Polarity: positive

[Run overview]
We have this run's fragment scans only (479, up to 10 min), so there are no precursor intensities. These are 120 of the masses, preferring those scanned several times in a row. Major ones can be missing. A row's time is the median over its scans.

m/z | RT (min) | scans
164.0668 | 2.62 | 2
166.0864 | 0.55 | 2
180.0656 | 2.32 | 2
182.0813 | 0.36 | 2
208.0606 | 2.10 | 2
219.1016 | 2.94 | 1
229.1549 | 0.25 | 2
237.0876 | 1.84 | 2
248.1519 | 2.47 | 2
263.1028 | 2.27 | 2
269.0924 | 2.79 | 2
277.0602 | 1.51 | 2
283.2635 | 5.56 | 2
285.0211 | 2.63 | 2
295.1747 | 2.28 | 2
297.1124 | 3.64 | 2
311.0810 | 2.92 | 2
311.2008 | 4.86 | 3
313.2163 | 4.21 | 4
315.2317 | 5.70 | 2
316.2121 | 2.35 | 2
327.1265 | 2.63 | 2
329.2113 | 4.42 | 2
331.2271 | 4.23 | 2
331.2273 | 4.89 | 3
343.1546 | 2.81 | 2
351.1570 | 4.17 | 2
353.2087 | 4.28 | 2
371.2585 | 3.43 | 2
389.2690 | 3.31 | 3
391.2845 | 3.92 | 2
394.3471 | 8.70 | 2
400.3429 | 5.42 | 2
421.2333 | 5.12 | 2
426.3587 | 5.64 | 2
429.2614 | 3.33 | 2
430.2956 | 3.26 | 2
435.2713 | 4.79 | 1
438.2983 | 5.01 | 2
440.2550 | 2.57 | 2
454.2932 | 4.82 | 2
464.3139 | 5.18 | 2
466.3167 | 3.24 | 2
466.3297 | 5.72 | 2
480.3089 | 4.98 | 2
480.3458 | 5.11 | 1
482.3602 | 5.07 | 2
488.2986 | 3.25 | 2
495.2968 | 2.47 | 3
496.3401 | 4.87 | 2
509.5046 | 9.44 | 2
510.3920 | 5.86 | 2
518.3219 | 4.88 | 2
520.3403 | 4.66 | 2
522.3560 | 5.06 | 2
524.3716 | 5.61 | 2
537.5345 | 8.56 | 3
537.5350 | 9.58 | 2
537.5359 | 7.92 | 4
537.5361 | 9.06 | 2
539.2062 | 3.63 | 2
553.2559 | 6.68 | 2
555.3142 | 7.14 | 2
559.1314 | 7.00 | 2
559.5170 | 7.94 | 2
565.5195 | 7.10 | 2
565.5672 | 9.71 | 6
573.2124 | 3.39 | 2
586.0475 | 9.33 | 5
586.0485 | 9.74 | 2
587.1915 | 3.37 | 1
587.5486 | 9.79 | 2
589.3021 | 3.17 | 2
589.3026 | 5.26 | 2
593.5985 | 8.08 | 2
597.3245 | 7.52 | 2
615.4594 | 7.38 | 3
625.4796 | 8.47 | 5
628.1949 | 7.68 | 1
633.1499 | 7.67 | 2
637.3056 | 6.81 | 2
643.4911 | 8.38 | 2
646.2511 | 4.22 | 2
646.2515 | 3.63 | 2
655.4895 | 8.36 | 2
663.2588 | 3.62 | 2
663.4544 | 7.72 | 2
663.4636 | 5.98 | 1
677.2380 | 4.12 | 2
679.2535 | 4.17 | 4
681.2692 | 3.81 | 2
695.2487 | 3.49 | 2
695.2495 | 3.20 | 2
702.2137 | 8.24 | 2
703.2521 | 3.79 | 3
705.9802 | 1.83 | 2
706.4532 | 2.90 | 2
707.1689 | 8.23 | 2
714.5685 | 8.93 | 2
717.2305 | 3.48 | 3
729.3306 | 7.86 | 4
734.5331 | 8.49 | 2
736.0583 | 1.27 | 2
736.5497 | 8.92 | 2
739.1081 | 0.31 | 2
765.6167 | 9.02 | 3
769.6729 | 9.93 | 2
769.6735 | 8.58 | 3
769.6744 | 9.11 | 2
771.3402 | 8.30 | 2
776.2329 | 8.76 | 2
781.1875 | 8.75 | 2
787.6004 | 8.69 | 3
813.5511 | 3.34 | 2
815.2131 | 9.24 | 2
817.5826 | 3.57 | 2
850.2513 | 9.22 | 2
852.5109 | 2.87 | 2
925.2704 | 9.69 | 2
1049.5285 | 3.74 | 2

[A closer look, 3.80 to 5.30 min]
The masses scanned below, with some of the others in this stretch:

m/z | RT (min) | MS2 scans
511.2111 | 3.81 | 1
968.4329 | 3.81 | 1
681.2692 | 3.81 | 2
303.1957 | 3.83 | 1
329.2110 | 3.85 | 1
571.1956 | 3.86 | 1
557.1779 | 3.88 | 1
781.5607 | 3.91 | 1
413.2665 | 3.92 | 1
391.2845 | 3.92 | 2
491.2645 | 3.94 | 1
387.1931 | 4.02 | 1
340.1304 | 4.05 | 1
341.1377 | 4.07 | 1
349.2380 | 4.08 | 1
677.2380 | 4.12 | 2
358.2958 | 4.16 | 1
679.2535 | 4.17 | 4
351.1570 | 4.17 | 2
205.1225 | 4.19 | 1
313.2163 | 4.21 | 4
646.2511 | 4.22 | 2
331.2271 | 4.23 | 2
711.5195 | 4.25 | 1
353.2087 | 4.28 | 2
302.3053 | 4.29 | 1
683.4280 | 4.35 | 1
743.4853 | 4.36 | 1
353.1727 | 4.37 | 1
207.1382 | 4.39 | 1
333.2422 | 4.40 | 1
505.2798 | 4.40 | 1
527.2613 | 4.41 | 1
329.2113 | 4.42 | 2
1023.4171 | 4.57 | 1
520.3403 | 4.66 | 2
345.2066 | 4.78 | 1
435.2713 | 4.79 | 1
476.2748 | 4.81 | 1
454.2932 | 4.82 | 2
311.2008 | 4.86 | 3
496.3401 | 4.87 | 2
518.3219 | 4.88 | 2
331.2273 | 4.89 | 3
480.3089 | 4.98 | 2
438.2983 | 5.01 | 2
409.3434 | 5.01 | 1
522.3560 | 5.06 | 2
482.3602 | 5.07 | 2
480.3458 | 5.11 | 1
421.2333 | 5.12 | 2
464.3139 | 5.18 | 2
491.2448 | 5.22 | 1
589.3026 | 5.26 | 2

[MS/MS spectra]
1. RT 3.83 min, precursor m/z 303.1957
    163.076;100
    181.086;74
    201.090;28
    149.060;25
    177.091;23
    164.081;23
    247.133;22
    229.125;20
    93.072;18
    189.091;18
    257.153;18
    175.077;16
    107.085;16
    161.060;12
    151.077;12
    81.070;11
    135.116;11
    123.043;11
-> Precursor loses C4H8 to 247.133. Assigned ions: 201.090 C13H13O2+, 181.086 C10H13O3+, 163.076 C10H11O2+. Likely formula C19H26O3 ([M+H]+, ion C19H27O3+).

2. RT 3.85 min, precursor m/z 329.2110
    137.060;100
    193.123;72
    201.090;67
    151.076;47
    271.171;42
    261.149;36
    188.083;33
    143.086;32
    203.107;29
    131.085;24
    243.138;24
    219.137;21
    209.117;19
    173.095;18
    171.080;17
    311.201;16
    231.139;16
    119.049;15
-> Fragment formulas: 193.123 C12H17O2+, 137.060 C8H9O2+. Likely formula C21H28O3 ([M+H]+, ion C21H29O3+).
Ranked candidates for C21H28O3 [M+H]+:
  0.30 CCCCCc1cc(O)c2c(c1)OC(C)(C)C1CC=C(C=O)CC21
  0.07 C=C(C=O)C1CCC(C)=CC1c1c(O)cc(CCCCC)cc1O
  0.06 C=C(C)C1CCC(C=O)=CC1c1c(O)cc(CCCCC)cc1O
  0.57 none of these

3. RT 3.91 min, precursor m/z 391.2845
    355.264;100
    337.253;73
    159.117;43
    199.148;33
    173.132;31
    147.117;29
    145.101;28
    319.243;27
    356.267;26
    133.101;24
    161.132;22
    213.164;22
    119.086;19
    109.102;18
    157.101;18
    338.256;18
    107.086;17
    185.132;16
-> Fragment formulas: 355.264 C24H35O2+, 337.253 C24H33O+, 199.148 C15H19+, 159.117 C12H15+. Composition C24H39O4+; not identified further. Possibly formed in the source.

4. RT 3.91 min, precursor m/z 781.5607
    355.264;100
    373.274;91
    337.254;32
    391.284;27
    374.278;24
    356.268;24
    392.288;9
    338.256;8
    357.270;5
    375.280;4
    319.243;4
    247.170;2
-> Fragment formulas: 373.274 C24H37O3+, 355.264 C24H35O2+, 337.254 C24H33O+. Composition C48H77O8+; not identified further. Class: Steroids and steroid derivatives.

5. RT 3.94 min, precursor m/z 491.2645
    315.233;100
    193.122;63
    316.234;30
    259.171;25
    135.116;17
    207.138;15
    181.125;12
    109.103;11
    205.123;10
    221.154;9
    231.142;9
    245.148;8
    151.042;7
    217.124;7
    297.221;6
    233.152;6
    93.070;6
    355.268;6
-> Precursor loses C6H8O6 to 315.233. Assigned product ions: 315.233 C21H31O2+, 259.171 C17H23O2+, 221.154 C14H21O2+, 207.138 C13H19O2+, 205.123 C13H17O2+, 193.122 C12H17O2+. Best ion formula, uncertain: C27H39O8+.
Ranked candidates for C27H38O8 [M+H]+:
  0.24 CCCCCc1cc(OC2OC(C(=O)O)C(O)C(O)C2O)c2c(c1)OC(C)(C)C1CCC(C)=CC21
  0.24 C=C(C)C1CCC(C)=CC1c1c(O)cc(CCCCC)cc1OC1OC(C(=O)O)C(O)C(O)C1O
  0.52 none of these

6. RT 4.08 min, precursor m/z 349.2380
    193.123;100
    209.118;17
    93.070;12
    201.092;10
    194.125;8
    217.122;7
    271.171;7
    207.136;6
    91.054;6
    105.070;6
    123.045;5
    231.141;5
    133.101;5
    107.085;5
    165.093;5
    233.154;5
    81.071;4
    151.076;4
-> Assigned ions: 209.118 C12H17O3+, 193.123 C12H17O2+. Likely formula C21H32O4 ([M+H]+, ion C21H33O4+).
Ranked candidates for C21H32O4 [M+H]+:
  0.11 Cannabiripsol, CCCCCc1cc(O)c2c(c1)OC(C)(C)C1CCC(C)(O)C(O)C21
  0.05 CCCCCc1cc(O)c(C2C=C(C)C(O)CC2C(C)(C)O)c(O)c1
  0.04 C=C(CCO)C1CCC(O)CC1c1c(O)cc(CCCCC)cc1O
  0.80 none of these

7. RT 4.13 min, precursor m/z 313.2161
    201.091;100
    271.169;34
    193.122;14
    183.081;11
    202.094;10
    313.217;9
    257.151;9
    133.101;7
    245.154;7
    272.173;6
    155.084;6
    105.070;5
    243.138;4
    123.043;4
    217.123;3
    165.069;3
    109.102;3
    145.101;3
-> Assigned ions: 271.169 C18H23O2+, 245.154 C16H21O2+, 201.091 C13H13O2+, 193.122 C12H17O2+, 183.081 C13H11O+, 133.101 C10H13+. Composition C21H29O2+; not identified further.
Ranked candidates for C21H28O2 [M+H]+:
  0.13 7,8-Dihydrocannabinol, CCCCCc1cc(O)c2c(c1)OC(C)(C)C1=C2C=C(C)CC1
  0.87 none of these

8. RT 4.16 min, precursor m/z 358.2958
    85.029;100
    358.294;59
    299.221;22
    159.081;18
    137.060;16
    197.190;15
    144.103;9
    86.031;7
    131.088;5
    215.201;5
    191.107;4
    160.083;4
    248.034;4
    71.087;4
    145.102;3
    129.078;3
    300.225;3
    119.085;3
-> Assigned product ions: 215.201 C13H27O2+, 197.190 C13H25O+, 159.081 C11H11O+, 144.103 C7H14NO2+, 137.060 C8H9O2+, 85.029 C4H5O2+. Fragments are those of a acylcarnitine. Mass fits CAR 13:0, C20H39NO4, as [M+H]+.

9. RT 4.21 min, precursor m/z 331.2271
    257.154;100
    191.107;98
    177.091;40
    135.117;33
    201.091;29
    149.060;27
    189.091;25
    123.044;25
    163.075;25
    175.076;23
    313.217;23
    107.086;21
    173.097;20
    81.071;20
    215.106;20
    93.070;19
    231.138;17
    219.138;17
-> Likely formula C21H30O3 ([M+H]+, ion C21H31O3+).
Ranked candidates for C21H30O3 [M+H]+:
  0.07 3'-Hydroxy-THC, CCC(O)CCc1cc(O)c2c(c1)OC(C)(C)C1CCC(C)=CC21
  0.04 3''-hydroxycannabidiol, C=C(C)C1CCC(C)=CC1c1c(O)cc(CCC(O)CC)cc1O
  0.03 CCC(O)CCc1cc(O)c2c(c1)OC(C)(CCC=C(C)C)C=C2
  0.86 none of these

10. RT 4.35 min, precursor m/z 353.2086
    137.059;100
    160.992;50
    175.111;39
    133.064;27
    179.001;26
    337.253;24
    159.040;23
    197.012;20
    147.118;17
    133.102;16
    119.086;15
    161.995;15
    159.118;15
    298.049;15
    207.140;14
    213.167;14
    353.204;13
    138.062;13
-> Appears at about the same time as scan 9, and the two masses fit one molecule, C21H30O3, as [M+H]+ there and [M+Na]+ here. That would make the ion C21H30NaO3+.

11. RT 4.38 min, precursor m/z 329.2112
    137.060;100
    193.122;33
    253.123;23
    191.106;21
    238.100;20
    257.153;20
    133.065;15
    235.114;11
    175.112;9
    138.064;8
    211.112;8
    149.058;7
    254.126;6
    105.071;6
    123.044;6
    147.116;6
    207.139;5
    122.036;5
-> Fragment formulas: 257.153 C17H21O2+, 193.122 C12H17O2+, 191.106 C12H15O2+, 175.112 C12H15O+, 137.060 C8H9O2+, 133.065 C9H9O+. Composition C21H29O3+; not identified further.
Ranked candidates for C21H28O3 [M+H]+:
  0.08 CC(=O)C1CCC2C3CCC4=CC(O)=CC(=O)C4(C)C3CCC12C
  0.05 CCC12CCC3c4cc(OC)c(O)cc4CCC3C1=CCC2OC
  0.87 none of these

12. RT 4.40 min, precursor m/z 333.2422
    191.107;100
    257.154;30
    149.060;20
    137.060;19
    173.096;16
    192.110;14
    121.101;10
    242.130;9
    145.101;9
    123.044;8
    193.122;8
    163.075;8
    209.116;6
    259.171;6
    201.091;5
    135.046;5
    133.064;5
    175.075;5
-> Peaks explained: 191.107 C12H15O2+, 149.060 C9H9O2+. Composition C21H33O3+; not identified further.

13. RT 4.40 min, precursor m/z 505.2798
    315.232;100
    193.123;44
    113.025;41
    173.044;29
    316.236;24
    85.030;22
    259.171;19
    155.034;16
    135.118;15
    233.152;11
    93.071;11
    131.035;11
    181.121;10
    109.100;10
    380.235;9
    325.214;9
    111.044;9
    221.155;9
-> Best ion formula, uncertain: C28H41O8+. This ion alone may not settle the call.

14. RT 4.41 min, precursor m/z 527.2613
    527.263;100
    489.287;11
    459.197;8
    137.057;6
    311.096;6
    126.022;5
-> Best ion formula, uncertain: C28H40NaO8+.

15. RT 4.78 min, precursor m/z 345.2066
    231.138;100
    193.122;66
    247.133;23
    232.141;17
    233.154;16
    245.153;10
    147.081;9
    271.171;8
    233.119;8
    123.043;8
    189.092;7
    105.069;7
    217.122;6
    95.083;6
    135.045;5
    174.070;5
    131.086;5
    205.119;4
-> Fragment formulas: 247.133 C15H19O3+, 233.154 C15H21O2+, 231.138 C15H19O2+, 193.122 C12H17O2+. Composition C21H29O4+; not identified further.
Ranked candidates for C21H28O4 [M+H]+:
  0.28 11-Nor-9-carboxy-.DELTA.9-THC, CCCCCc1cc(O)c2c(c1)OC(C)(C)C1CCC(C(=O)O)=CC21
  0.20 CCCCCc1cc(O)c2c(c1)OC(C)(C)C1CC=C(C(=O)O)CC21
  0.06 COC(=O)C1=CCC2C(C1)c1c(O)cc(C(C)(C)C)cc1OC2(C)C
  0.46 none of these

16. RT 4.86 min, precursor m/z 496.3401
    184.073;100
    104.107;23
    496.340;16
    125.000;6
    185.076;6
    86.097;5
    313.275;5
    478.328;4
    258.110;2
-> Fragment formulas: 184.073 C5H15NO4P+, 104.107 C5H14NO+. LPC 16:0, C24H50NO7P, [M+H]+; lysophosphatidylcholine by its class-specific fragments. The spectrum gives chain length, not branching or attachment site.

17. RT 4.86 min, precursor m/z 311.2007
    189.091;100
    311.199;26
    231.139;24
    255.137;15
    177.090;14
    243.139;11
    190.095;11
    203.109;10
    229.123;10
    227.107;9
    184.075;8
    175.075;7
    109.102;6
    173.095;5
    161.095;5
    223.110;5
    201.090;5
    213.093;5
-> Fragments: 231.139 C15H19O2+, 189.091 C12H13O2+. Composition C21H27O2+; not identified further.
Ranked candidates:
  0.11 C#CCCCc1cc(O)c(C2C=C(C)CCC2C(=C)C)c(O)c1 as [M+H]+
  0.04 CCC(O)C=Cc1cc(O)c2c(c1)OC(C)(C)C1CC=C(C)CC21 as [M+H-H2O]+
  0.03 C=C(C)C1CCC(C)=CC1c1c(O)cc(C2=CCCC2)cc1O as [M+H]+ (in silico)
  0.82 none of these

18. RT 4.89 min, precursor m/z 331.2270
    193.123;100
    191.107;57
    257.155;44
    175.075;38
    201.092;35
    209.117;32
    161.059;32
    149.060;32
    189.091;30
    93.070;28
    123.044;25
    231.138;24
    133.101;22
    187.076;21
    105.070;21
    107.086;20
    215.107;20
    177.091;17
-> Fragment formulas: 257.155 C17H21O2+, 193.123 C12H17O2+, 191.107 C12H15O2+, 175.075 C11H11O2+. Likely formula C21H30O3 ([M+H]+, ion C21H31O3+).
Ranked candidates for C21H30O3 [M+H]+:
  0.05 3'-Hydroxy-THC, CCC(O)CCc1cc(O)c2c(c1)OC(C)(C)C1CCC(C)=CC21
  0.04 3''-hydroxycannabidiol, C=C(C)C1CCC(C)=CC1c1c(O)cc(CCC(O)CC)cc1O
  0.03 CCC(O)CCc1cc(O)c2c(c1)OC(C)(CCC=C(C)C)C=C2
  0.88 none of these

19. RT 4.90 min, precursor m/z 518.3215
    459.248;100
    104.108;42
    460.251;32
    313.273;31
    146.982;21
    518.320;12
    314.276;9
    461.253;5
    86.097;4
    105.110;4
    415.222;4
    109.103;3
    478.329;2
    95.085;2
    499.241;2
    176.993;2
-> Elutes with scan 16, and the two masses fit one molecule, C24H50NO7P, as [M+H]+ there and [M+Na]+ here. Peaks explained: 459.248 C21H41NaO7P+, 104.108 C5H14NO+. Lipid LPC 16:0 (C24H50NO7P, [M+Na]+); chains and positions are not fixed.

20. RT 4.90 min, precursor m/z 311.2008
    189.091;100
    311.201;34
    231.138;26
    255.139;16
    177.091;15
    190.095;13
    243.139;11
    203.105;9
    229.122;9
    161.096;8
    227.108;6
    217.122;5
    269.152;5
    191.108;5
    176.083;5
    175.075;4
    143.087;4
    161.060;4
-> Fragments: 255.139 C17H19O2+, 231.138 C15H19O2+, 189.091 C12H13O2+, 177.091 C11H13O2+. Composition C21H27O2+; not identified further.
Ranked candidates:
  0.11 C#CCCCc1cc(O)c(C2C=C(C)CCC2C(=C)C)c(O)c1 as [M+H]+
  0.04 CCC(O)C=Cc1cc(O)c2c(c1)OC(C)(C)C1CC=C(C)CC21 as [M+H-H2O]+
  0.03 C=C(C)C1CCC(C)=CC1c1c(O)cc(C2=CCCC2)cc1O as [M+H]+ (in silico)
  0.82 none of these

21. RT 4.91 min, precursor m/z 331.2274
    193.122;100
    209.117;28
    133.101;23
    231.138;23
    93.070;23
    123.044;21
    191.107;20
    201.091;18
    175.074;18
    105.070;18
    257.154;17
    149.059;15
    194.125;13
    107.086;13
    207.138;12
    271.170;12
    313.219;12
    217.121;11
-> Fragments: 231.138 C15H19O2+, 209.117 C12H17O3+, 193.122 C12H17O2+, 133.101 C10H13+. Likely formula C21H30O3 ([M+H]+, ion C21H31O3+).
Ranked candidates for C21H30O3 [M+H]+:
  0.05 7-Hydroxycannabidiol, C=C(C)C1CCC(CO)=CC1c1c(O)cc(CCCCC)cc1O
  0.04 6beta-hydroxycannabidiol, C=C(C)C1CC(O)C(C)=CC1c1c(O)cc(CCCCC)cc1O
  0.04 8-Hydroxy-delta-9-THC, CCCCCc1cc(O)c2c(c1)OC(C)(C)C1CC(O)C(C)=CC21
  0.03 CCCCCc1cc(O)c(C2C=C(C)CCC2C2(C)CO2)c(O)c1
  0.84 none of these

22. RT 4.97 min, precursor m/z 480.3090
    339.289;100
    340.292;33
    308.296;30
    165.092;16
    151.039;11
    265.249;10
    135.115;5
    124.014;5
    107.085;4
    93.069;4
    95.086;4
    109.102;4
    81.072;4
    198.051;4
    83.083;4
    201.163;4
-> Fragment formulas: 339.289 C21H39O3+, 165.092 C10H13O2+, 151.039 C8H7O3+, 93.069 C7H9+. lysophosphatidylethanolamine; LPE 18:1; C23H46NO7P; [M+H]+. The chain is known only by its carbons and double bonds.

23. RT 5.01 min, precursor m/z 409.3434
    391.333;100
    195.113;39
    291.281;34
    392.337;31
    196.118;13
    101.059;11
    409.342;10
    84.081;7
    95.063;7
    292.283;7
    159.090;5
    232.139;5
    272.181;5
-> Precursor loses H2O to 391.333. By mass alone: 84.081 C5H10N+. Formula: undetermined. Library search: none.

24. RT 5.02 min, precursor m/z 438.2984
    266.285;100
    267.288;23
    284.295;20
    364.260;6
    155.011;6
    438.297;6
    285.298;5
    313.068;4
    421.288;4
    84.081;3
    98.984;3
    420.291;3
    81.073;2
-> Assigned product ions: 284.295 C18H38NO+, 266.285 C18H36N+, 155.011 C3H8O5P+. Likely formula C21H44NO6P ([M+H]+, ion C21H45NO6P+). Class: Glycerophospholipids.

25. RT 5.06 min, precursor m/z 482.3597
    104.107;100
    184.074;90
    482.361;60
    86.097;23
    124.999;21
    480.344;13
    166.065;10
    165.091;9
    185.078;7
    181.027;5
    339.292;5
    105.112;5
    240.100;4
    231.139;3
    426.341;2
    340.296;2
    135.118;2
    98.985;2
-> Fragments: 184.074 C5H15NO4P+, 124.999 C2H6O4P+, 104.107 C5H14NO+, 86.097 C5H12N+. Lipid LPC O-16:0 (C24H52NO6P, [M+H]+), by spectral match. The spectrum gives chain length, not branching or attachment site. Class: ether lysophosphatidylcholine.

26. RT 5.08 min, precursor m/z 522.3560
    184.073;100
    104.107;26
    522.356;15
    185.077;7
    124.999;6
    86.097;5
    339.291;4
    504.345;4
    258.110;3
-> Fragment formulas: 504.345 C26H51NO6P+, 339.291 C21H39O3+, 184.073 C5H15NO4P+, 124.999 C2H6O4P+, 104.107 C5H14NO+, 86.097 C5H12N+. [M+H]+ of LPC 18:1, C26H52NO7P (rule-based lipid annotation). The chain is known only by its carbons and double bonds.

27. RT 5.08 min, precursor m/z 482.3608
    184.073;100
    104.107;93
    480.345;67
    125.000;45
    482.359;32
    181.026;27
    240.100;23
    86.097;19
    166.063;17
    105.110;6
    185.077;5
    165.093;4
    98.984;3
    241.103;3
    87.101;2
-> Fragments: 184.073 C5H15NO4P+, 125.000 C2H6O4P+, 104.107 C5H14NO+. Level 3: C24H52NO6P | [M+H]+ | LPC O-16:0 or isomer. (ether lysophosphatidylcholine)

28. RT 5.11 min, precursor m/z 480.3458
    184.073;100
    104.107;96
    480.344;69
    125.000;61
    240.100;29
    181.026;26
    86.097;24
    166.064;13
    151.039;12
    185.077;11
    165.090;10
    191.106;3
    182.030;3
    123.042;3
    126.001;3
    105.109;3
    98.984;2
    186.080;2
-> Assigned product ions: 184.073 C5H15NO4P+, 125.000 C2H6O4P+, 104.107 C5H14NO+. Composition C24H51NO6P+; not identified further. Class: Glycerophospholipids.

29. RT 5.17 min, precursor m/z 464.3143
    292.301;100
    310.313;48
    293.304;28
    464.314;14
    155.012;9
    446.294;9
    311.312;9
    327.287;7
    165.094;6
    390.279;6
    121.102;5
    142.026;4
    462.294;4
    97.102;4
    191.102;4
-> C23H46NO6P, seen as [M+H]+: LPE O-18:2. (ether lysophosphatidylethanolamine)

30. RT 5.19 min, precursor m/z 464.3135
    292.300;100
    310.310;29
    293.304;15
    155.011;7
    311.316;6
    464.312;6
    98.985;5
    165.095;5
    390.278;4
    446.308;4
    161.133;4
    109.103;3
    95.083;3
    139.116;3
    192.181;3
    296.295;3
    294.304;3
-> Assigned product ions: 390.278 C20H41NO4P+, 310.310 C20H40NO+, 292.300 C20H38N+, 161.133 C12H17+, 155.011 C3H8O5P+. Likely formula C23H46NO6P ([M+H]+, ion C23H47NO6P+).
Ranked candidates for C23H46NO6P [M+H]+:
  0.14 CCCCCC=CCC=CCCCCCCCCNCCOP(=O)(O)OCC(O)CO (in silico)
  0.86 none of these

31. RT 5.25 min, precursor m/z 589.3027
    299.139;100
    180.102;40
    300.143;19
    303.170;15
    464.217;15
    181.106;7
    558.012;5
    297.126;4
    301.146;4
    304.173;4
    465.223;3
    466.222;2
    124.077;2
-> Assigned product ions: 299.139 C17H19N2O3+, 180.102 C10H14NO2+. Tentatively C=CC1=C(C)C(Cc2[nH]c(Cc3[nH]c(C=C4NC(=O)C(C)=C4CC)c(C)c3CCC(=O)O)c(CCC(=O)O)c2C)NC1=O or a related isomer (C33H40N4O6, [M+H]+). Class: Tetrapyrroles and derivatives.

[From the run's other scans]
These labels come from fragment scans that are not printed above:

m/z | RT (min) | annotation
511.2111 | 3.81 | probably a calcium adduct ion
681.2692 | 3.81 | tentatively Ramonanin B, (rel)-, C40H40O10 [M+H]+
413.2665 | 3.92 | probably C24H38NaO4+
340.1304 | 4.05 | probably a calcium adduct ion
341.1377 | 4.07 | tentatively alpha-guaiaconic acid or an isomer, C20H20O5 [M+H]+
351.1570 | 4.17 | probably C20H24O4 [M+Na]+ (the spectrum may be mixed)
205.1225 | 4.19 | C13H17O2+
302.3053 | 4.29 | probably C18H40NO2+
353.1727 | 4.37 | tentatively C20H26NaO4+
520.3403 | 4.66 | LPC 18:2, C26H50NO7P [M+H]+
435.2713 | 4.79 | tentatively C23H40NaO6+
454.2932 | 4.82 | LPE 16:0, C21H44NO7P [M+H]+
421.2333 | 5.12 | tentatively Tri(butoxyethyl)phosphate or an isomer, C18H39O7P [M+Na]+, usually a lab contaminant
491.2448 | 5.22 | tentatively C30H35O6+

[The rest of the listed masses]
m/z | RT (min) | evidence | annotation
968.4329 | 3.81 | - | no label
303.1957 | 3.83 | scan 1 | probably C19H26O3 [M+H]+
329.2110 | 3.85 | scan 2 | probably C21H28O3 [M+H]+
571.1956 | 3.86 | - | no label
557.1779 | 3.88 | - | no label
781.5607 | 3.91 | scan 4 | C48H77O8+
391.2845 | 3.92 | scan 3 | C24H39O4+
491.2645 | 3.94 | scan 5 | tentatively C27H39O8+
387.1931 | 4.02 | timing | probably [M+K]+ of the molecule that gives 349.2380 (C21H32O4)
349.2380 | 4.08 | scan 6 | probably C21H32O4 [M+H]+
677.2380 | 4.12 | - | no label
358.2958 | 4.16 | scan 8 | CAR 13:0, C20H39NO4 [M+H]+
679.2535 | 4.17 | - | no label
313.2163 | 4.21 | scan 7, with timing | probably [M+H-H2O]+ of the molecule that gives 331.2271 (C21H30O3)
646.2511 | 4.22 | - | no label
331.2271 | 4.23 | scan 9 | probably C21H30O3 [M+H]+
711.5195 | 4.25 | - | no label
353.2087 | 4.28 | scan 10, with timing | probably [M+Na]+ of the molecule that gives 331.2271 (C21H30O3)
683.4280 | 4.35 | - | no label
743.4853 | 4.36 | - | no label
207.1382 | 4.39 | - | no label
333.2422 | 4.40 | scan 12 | C21H33O3+
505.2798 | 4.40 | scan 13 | tentatively C28H41O8+
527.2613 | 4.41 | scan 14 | tentatively C28H40NaO8+
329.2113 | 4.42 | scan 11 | C21H29O3+
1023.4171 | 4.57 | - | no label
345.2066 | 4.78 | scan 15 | C21H29O4+
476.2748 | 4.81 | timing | probably [M+Na]+ of the molecule that gives 454.2932 (LPE 16:0)
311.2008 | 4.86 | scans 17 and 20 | C21H27O2+
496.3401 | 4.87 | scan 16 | LPC 16:0, C24H50NO7P [M+H]+
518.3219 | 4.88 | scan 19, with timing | probably [M+Na]+ of the molecule that gives 496.3401 (LPC 16:0)
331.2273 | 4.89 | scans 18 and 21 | probably C21H30O3 [M+H]+
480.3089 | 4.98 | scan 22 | LPE 18:1, C23H46NO7P [M+H]+
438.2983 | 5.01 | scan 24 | probably C21H44NO6P [M+H]+
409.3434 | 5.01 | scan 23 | no label
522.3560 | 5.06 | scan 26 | LPC 18:1, C26H52NO7P [M+H]+
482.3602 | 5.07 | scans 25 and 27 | putatively LPC O-16:0, C24H52NO6P [M+H]+
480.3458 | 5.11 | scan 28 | C24H51NO6P+
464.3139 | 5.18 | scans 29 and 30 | putatively LPE O-18:2, C23H46NO6P [M+H]+
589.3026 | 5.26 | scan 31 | tentatively C=CC1=C(C)C(Cc2[nH]c(Cc3[nH]c(C=C4NC(=O)C(C)=C4CC)c(C)c3CCC(=O)O)c(CCC(=O)O)c2C)NC1=O or an isomer, C33H40N4O6 [M+H]+

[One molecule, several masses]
- At 4.08 min, 2 masses probably come from one molecule, C21H32O4: 349.2380 [M+H]+ and 387.1931 [M+K]+.
- At 4.23 min, 3 masses probably come from one molecule, C21H30O3: 331.2271 [M+H]+, 353.2087 [M+Na]+ and 313.2163 [M+H-H2O]+.
- At 4.82 min, 2 masses probably come from one molecule, LPE 16:0 (C21H44NO7P): 454.2932 [M+H]+ and 476.2748 [M+Na]+.
- At 4.87 min, 2 masses probably come from one molecule, LPC 16:0 (C24H50NO7P): 496.3401 [M+H]+ and 518.3219 [M+Na]+.